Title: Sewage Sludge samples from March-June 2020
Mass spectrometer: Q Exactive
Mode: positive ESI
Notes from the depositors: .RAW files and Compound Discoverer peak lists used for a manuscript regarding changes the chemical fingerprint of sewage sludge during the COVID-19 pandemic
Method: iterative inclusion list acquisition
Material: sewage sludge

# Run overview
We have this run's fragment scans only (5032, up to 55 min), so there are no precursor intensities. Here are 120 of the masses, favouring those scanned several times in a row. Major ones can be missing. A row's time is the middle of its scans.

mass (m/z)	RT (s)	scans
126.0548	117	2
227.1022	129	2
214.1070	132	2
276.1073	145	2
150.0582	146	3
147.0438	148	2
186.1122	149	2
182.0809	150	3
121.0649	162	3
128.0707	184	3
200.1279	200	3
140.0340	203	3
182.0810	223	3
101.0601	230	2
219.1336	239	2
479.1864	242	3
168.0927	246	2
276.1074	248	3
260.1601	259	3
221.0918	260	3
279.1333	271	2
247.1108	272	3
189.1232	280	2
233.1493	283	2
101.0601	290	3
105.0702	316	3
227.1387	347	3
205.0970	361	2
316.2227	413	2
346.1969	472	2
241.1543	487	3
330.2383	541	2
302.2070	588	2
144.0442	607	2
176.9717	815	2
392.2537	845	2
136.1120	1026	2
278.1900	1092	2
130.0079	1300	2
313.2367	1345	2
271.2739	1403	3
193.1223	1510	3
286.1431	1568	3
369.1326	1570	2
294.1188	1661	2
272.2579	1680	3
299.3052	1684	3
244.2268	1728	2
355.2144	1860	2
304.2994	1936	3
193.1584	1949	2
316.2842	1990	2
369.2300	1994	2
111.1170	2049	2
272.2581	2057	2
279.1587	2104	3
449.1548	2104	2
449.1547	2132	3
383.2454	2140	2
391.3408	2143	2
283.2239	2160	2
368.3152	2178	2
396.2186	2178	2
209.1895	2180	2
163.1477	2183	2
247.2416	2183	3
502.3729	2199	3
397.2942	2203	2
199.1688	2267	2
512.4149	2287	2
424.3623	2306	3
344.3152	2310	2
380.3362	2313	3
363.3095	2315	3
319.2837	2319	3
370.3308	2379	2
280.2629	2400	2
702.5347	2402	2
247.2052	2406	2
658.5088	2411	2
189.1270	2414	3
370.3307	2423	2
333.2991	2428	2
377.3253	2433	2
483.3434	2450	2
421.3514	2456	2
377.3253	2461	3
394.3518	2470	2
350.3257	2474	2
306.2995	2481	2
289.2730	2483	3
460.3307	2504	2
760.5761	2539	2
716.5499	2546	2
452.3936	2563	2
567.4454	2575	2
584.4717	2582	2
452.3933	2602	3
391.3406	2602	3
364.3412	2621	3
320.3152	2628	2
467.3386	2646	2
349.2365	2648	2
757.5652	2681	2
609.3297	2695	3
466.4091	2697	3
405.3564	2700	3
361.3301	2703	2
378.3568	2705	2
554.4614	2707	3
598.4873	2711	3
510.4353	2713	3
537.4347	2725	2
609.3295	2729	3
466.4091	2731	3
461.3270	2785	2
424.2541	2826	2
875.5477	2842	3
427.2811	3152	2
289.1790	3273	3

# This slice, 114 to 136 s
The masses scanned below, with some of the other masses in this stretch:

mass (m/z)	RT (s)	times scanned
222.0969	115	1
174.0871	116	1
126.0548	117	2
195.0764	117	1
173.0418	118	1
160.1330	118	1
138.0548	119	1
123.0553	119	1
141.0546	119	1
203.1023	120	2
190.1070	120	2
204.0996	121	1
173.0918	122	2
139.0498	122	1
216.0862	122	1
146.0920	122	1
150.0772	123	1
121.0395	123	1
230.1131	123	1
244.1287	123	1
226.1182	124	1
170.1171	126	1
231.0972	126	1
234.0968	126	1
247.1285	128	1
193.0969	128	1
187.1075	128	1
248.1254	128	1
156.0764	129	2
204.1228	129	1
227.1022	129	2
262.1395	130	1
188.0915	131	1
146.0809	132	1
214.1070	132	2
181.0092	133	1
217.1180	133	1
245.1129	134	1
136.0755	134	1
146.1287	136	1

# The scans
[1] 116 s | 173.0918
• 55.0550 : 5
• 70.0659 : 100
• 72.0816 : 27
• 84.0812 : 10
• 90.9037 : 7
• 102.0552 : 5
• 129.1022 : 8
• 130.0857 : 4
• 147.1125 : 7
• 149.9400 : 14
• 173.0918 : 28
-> C7H13N2O3+; most likely C7H12N2O3 as [M+H]+. No structure assigned. (p = 0.84).
Peaks:
173.0918 precursor
130.0857 C6H12NO2+ (loss of HNCO)
129.1022 C6H13N2O+ (loss of CO2)
102.0552 C4H8NO2+ (loss of C3H5NO)
84.0812 C5H10N+ (loss of C2H3NO3)
72.0816 C4H10N+ (loss of C3H3NO3)
70.0659 C4H8N+ (loss of C3H5NO3)
55.0550 C4H7+ (loss of C3H6N2O3)

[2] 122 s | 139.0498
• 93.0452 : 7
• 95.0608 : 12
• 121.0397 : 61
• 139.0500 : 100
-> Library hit: Urocanic acid; C6H6N2O2; [M+H]+; O=C(O)C=Cc1c[nH]cn1. (Organoheterocyclic compounds > Azoles).
Peaks:
139.0500 precursor
121.0397 C6H5N2O+ (loss of H2O)
95.0608 C5H7N2+ (loss of CO2)
93.0452 C5H5N2+ (loss of CH2O2)

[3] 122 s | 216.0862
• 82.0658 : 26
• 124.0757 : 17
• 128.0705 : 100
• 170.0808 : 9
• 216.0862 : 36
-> C9H14NO5+; most likely C9H13NO5 as [M+H]+. No structure assigned. (p = 0.91). Likely class: Carboxylic acids and derivatives.
Peaks:
216.0862 precursor
170.0808 C8H12NO3+ (loss of CH2O2)
128.0705 C6H10NO2+ (loss of C3H4O3)
124.0757 C7H10NO+ (loss of C2H4O4)
82.0658 C5H8N+ (loss of C4H6O5)
Possible structures for C9H13NO5 [M+H]+ (probability):
O=C(O)C(=O)CC1CCCC(C(=O)O)N1 (in silico) 14%
CC(=O)N1C(C(=O)O)CCCC1C(=O)O (in silico) 6%
1-acetylpiperidine-2,3-dicarboxylic acid, CC(=O)N1CCCC(C(=O)O)C1C(=O)O 5%
not listed 75%

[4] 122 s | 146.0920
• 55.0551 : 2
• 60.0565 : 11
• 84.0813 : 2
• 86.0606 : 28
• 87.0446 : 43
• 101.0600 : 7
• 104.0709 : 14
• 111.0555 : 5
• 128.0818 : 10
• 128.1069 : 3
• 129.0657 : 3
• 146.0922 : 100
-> 4-guanidinobutanoic acid, C5H11N3O2, [M+H]+, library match (level 2). SMILES N=C(N)NCCCC(=O)O. Class: Carboxylic acids and derivatives.
Peaks:
146.0922 precursor
129.0657 C5H9N2O2+ (loss of NH3)
128.0818 C5H10N3O+ (loss of H2O)
111.0555 C5H7N2O+ (loss of H2O + NH3)
104.0709 C4H10NO2+ (loss of CH2N2)
87.0446 C4H7O2+ (piece *CCCC(=O)O)
86.0606 C4H8NO+ (loss of CH4N2O)

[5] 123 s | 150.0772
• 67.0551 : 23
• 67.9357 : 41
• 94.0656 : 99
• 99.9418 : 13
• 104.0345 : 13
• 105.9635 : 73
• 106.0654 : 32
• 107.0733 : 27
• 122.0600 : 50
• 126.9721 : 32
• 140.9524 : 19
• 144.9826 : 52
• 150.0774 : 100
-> C6H8N5+; most likely C6H7N5 as [M+H]+. No structure assigned.

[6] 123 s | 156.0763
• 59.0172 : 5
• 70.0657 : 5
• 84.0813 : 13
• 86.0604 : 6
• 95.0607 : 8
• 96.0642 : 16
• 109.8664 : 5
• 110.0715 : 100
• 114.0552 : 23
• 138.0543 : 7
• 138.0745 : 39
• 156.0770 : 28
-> C6H10N3O2+; most likely C6H9N3O2 as [M+H]+. No structure assigned. (p = 0.97).
Peaks:
156.0770 precursor
114.0552 C5H8NO2+ (loss of CH2N2)
110.0715 C5H8N3+ (loss of CH2O2)
95.0607 C5H7N2+ (loss of CH3NO2)
86.0604 C4H8NO+ (loss of C2H2N2O)
84.0813 C5H10N+ (loss of CN2O2)
70.0657 C4H8N+ (loss of C2H2N2O2)
Possible structures for C6H9N3O2 [M+H]+ (probability):
histidine, NC(Cc1c[nH]cn1)C(=O)O 48%
not listed 52%

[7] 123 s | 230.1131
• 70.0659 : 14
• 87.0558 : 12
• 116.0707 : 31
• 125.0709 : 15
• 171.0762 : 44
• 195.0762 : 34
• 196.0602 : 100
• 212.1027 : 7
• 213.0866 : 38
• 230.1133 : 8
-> The ion is C9H16N3O4+. (p = 1.00).
Peaks:
230.1133 precursor
213.0866 C9H13N2O4+ (loss of NH3)
212.1027 C9H14N3O3+ (loss of H2O)
195.0762 C9H11N2O3+ (loss of H2O + NH3)
171.0762 C7H11N2O3+ (loss of C2H5NO)
125.0709 C6H9N2O+ (loss of C3H7NO3)
116.0707 C5H10NO2+ (loss of C4H6N2O2)
87.0558 C3H7N2O+ (loss of C6H9NO3)
70.0659 C4H8N+ (loss of C5H8N2O4)

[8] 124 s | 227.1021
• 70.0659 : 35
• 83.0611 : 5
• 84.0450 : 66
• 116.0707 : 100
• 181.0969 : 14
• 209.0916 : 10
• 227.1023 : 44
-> Neutral formula C10H14N2O4 ([M+H]+); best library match PyroGlu-Pro, SMILES O=C1CCC(C(=O)N2CCCC2C(=O)O)N1. Belongs to Organic acids and derivatives / Carboxylic acids and derivatives.
Peaks:
227.1023 precursor
181.0969 C9H13N2O2+ (loss of CH2O2)
116.0707 C5H10NO2+ (loss of C5H5NO2)
84.0450 C4H6NO+ (piece *C1CCC(=O)N1)
70.0659 C4H8N+ pyrrolinium (proline/pyrrolidine immonium)

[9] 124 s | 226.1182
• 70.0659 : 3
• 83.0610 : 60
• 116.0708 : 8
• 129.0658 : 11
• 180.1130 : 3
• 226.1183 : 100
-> The ion is C10H16N3O3+. (p = 1.00). Likely class: Carboxylic acids and derivatives.
Peaks:
226.1183 precursor
180.1130 C9H14N3O+ (loss of CH2O2)
129.0658 C5H9N2O2+ (loss of C5H7NO)
116.0708 C5H10NO2+ (loss of C5H6N2O)
83.0610 C4H7N2+ (loss of C6H9NO3)
70.0659 C4H8N+ (loss of C6H8N2O3)

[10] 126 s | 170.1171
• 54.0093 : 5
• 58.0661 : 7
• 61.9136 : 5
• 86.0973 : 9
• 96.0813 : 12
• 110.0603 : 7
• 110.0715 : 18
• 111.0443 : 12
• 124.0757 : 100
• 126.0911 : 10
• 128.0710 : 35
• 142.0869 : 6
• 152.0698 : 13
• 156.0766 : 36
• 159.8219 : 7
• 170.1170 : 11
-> C9H16NO2+; most likely C9H15NO2 as [M+H]+. No structure assigned. (p = 0.84).
Peaks:
170.1170 precursor
142.0869 C7H12NO2+ (loss of C2H4)
128.0710 C6H10NO2+ (loss of C3H6)
126.0911 C7H12NO+ (loss of C2H4O)
124.0757 C7H10NO+ (loss of C2H6O)
111.0443 C6H7O2+ (loss of C3H9N)
110.0603 C6H8NO+ (loss of C3H8O)
96.0813 C6H10N+ (loss of C3H6O2)
86.0973 C5H12N+ (loss of C4H4O2)
58.0661 C3H8N+ (loss of C6H8O2)
Possible structures for C9H15NO2 [M+H]+ (probability):
ethyl (E)-3-pyrrolidin-1-ylprop-2-enoate, CCOC(=O)C=CN1CCCC1 4%
CCOC(=O)N1CCC=CCC1 (in silico) 3%
Ethyl-2-amino-1-cyclohexene-1-carboxylate, CCOC(=O)C1=C(N)CCCC1 3%
not listed 90%

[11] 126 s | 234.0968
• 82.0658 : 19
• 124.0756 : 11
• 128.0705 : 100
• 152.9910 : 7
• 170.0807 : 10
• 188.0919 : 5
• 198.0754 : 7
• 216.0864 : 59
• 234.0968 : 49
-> C9H16NO6+; most likely C9H15NO6 as [M+H]+. No structure assigned. (p = 0.99).
Peaks:
234.0968 precursor
216.0864 C9H14NO5+ (loss of H2O)
188.0919 C8H14NO4+ (loss of CH2O2)
170.0807 C8H12NO3+ (loss of CH2O2 + H2O)
128.0705 C6H10NO2+ (loss of C3H6O4)
124.0756 C7H10NO+ (loss of C2H6O5)
82.0658 C5H8N+ (loss of C4H8O6)
Possible structures for C9H15NO6 [M+H]+ (probability):
2-[(1-carboxy-2-methylpropyl)amino]butanedioic acid, CC(C)C(NC(CC(=O)O)C(=O)O)C(=O)O 35%
2-[[(1S)-1-carboxyethyl]amino]hexanedioic acid, CC(NC(CCCC(=O)O)C(=O)O)C(=O)O 8%
not listed 57%

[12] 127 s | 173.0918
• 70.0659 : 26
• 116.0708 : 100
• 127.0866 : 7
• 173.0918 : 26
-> [M+H]+ of C7H12N2O3: Glycyl-L-proline, NCC(=O)N1CCCC1C(=O)O, or an isomer much like it. (p = 0.90). Likely class: Carboxylic acids and derivatives.
Peaks:
173.0918 precursor
127.0866 C6H11N2O+ (loss of CH2O2)
116.0708 C5H10NO2+ (loss of C2H3NO)
70.0659 C4H8N+ (loss of C3H5NO3)

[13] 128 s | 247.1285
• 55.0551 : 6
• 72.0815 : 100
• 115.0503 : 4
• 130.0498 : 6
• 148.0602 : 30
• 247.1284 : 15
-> [M+H]+ of C10H18N2O5; probably Val-Glu, CC(C)C(N)C(=O)NC(CCC(=O)O)C(=O)O or a near isomer. (p = 0.83). Likely class: Carboxylic acids and derivatives.
Peaks:
247.1284 precursor
148.0602 C5H10NO4+ (loss of C5H9NO)
130.0498 C5H8NO3+ (loss of C5H11NO2)
115.0503 C4H7N2O2+ (loss of C6H12O3)
72.0815 C4H10N+ (loss of C6H9NO5)
55.0551 C4H7+ (loss of C6H12N2O5)

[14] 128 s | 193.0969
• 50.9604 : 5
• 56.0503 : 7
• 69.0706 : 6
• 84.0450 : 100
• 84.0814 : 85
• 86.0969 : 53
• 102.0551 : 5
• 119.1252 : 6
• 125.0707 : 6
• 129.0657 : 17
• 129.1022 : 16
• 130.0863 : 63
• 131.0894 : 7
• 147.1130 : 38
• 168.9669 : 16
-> C10H13N2O2+; most likely C10H12N2O2 as [M+H]+. No structure assigned. (p = 0.76).
Peaks:
129.0657 C5H9N2O2+ (loss of C5H4)
125.0707 C6H9N2O+ (loss of C4H4O)
102.0551 C4H8NO2+ (loss of C6H5N)
84.0814 C5H10N+ (loss of C5H3NO2)
84.0450 C4H6NO+ (loss of C6H7NO)
69.0706 C5H9+ (loss of C5H4N2O2)
56.0503 C3H6N+ (loss of C7H7NO2)

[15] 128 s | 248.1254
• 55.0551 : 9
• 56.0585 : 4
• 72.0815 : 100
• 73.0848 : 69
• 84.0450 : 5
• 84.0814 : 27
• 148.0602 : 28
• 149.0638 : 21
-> Low-mass fragments fit 84.0814 C5H10N+, 84.0450 C4H6NO+. Often a marker: 84.0814 (lysine or pipecolate immonium); isomers are possible.

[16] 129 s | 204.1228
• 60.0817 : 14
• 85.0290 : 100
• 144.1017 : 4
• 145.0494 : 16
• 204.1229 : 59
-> The ion is C9H18NO4+. (p = 1.00). Likely class: Carboxylic acids and derivatives.
Peaks:
204.1229 precursor
145.0494 C6H9O4+ (loss of C3H9N)
144.1017 C7H14NO2+ (loss of C2H4O2)
85.0290 C4H5O2+ (loss of C5H13NO2)
60.0817 C3H10N+ (loss of C6H8O4)

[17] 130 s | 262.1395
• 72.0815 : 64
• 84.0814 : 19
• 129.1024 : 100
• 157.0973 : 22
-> C10H20N3O5+; most likely C10H19N3O5 as [M+H]+. No structure assigned. (p = 0.91).
Peaks:
157.0973 C7H13N2O2+ (loss of C3H7NO3)
129.1024 C6H13N2O+ (loss of C4H7NO4)
84.0814 C5H10N+ (loss of C5H10N2O5)
72.0815 C4H10N+ (loss of C6H10N2O5)
Possible structures for C10H19N3O5 [M+H]+ (probability):
Gly-Val-Ser, CC(C)C(NC(=O)CN)C(=O)NC(CO)C(=O)O 22%
not listed 78%

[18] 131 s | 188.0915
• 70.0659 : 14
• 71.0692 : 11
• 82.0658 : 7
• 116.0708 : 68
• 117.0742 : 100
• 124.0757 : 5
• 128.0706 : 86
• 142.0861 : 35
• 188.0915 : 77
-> C8H14NO4+; most likely C8H13NO4 as [M+H]+. No structure assigned. (p = 0.95). Likely class: Carboxylic acids and derivatives.
Peaks:
188.0915 precursor
142.0861 C7H12NO2+ (loss of CH2O2)
128.0706 C6H10NO2+ (loss of C2H4O2)
124.0757 C7H10NO+ (loss of CH2O2 + H2O)
116.0708 C5H10NO2+ (loss of C3H4O2)
82.0658 C5H8N+ (loss of C3H6O4)
70.0659 C4H8N+ (loss of C4H6O4)
Possible structures for C8H13NO4 [M+H]+ (probability):
1-(2-carboxyethyl)pyrrolidine-2-carboxylic acid, O=C(O)CCN1CCCC1C(=O)O 45%
6-(carboxymethyl)piperidine-2-carboxylic acid, O=C(O)CC1CCCC(C(=O)O)N1 3%
not listed 52%

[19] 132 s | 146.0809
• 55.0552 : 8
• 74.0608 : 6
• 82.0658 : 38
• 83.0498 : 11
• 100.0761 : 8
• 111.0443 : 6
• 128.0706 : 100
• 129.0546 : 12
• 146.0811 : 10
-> C6H12NO3+; most likely C6H11NO3 as [M+H]+. No structure assigned. (p = 0.84).
Peaks:
146.0811 precursor
129.0546 C6H9O3+ (loss of NH3)
128.0706 C6H10NO2+ (loss of H2O)
111.0443 C6H7O2+ (loss of H2O + NH3)
100.0761 C5H10NO+ (loss of CH2O2)
83.0498 C5H7O+ (loss of CH5NO2)
82.0658 C5H8N+ (loss of CH2O2 + H2O)
74.0608 C3H8NO+ (loss of C3H4O2)
55.0552 C4H7+ (loss of C2H5NO3)
Possible structures for C6H11NO3 [M+H]+ (probability):
5-oxo-norleucine, CC(=O)CCC(N)C(=O)O 10%
Allysine, NC(CCCC=O)C(=O)O 5%
not listed 85%

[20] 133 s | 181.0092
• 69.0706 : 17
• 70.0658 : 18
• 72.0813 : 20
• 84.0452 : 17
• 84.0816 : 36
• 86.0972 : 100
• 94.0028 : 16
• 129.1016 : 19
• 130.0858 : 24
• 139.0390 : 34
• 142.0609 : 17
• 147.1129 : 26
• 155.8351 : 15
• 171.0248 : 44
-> Unassigned.

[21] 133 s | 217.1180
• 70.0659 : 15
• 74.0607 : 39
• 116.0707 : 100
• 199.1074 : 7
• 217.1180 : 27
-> Level 2: H-thr-pro-oh | C9H16N2O4 | [M+H]+ | CC(O)C(N)C(=O)N1CCCC1C(=O)O. Class: Carboxylic acids and derivatives.
Peaks:
217.1180 precursor
199.1074 C9H15N2O3+ (loss of H2O)
116.0707 C5H10NO2+ (piece *N1CCCC1C(=O)O)
74.0607 C3H8NO+ (loss of C6H9NO3)
70.0659 C4H8N+ pyrrolinium (proline/pyrrolidine immonium)

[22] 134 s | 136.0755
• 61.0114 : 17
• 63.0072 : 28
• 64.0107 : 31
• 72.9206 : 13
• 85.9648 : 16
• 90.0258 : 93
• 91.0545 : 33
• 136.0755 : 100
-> Tentative composition C8H10NO+.

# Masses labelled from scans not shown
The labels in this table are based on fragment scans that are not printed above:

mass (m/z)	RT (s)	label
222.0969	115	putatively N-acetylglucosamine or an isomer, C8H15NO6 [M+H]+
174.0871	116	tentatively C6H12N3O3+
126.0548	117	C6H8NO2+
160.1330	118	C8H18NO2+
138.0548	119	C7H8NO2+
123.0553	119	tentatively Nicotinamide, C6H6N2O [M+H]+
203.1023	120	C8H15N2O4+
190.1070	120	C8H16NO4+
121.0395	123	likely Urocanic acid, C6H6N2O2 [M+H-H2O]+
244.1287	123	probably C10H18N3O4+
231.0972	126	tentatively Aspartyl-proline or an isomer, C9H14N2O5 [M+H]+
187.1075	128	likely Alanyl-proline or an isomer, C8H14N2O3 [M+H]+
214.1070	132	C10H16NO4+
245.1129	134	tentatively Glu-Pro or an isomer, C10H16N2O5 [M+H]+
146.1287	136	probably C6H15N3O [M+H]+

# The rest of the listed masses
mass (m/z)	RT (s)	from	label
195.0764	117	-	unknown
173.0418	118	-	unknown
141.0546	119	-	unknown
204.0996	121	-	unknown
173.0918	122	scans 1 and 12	Glycyl-L-proline or an isomer, C7H12N2O3 [M+H]+
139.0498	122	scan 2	putatively Urocanic acid, C6H6N2O2 [M+H]+
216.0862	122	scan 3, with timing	probably [M+H-H2O]+ of the molecule that gives 234.0968 (C9H15NO6)
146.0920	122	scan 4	putatively 4-guanidinobutanoic acid, C5H11N3O2 [M+H]+
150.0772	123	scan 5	probably C6H7N5 [M+H]+
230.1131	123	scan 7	C9H16N3O4+
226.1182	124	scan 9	C10H16N3O3+
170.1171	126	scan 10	probably C9H15NO2 [M+H]+
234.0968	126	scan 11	probably C9H15NO6 [M+H]+
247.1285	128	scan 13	likely Val-Glu or an isomer, C10H18N2O5 [M+H]+
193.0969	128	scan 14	probably C10H12N2O2 [M+H]+
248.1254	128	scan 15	unknown
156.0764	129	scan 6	probably C6H9N3O2 [M+H]+
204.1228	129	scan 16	C9H18NO4+
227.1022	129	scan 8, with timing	putatively PyroGlu-Pro, C10H14N2O4 [M+H]+, though it may just be [M+H-H2O]+ of the molecule that gives 245.1129 (tentatively Glu-Pro or an isomer)
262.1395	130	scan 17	probably C10H19N3O5 [M+H]+
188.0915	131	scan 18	probably C8H13NO4 [M+H]+
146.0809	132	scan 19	probably C6H11NO3 [M+H]+
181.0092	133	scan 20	unknown
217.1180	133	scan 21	putatively H-thr-pro-oh, C9H16N2O4 [M+H]+
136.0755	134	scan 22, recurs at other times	tentatively C8H10NO+ (perhaps background, or a peak's tail)

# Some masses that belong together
- At 126 s, 2 masses probably come from one molecule, C9H15NO6: 234.0968 [M+H]+ and 216.0862 [M+H-H2O]+.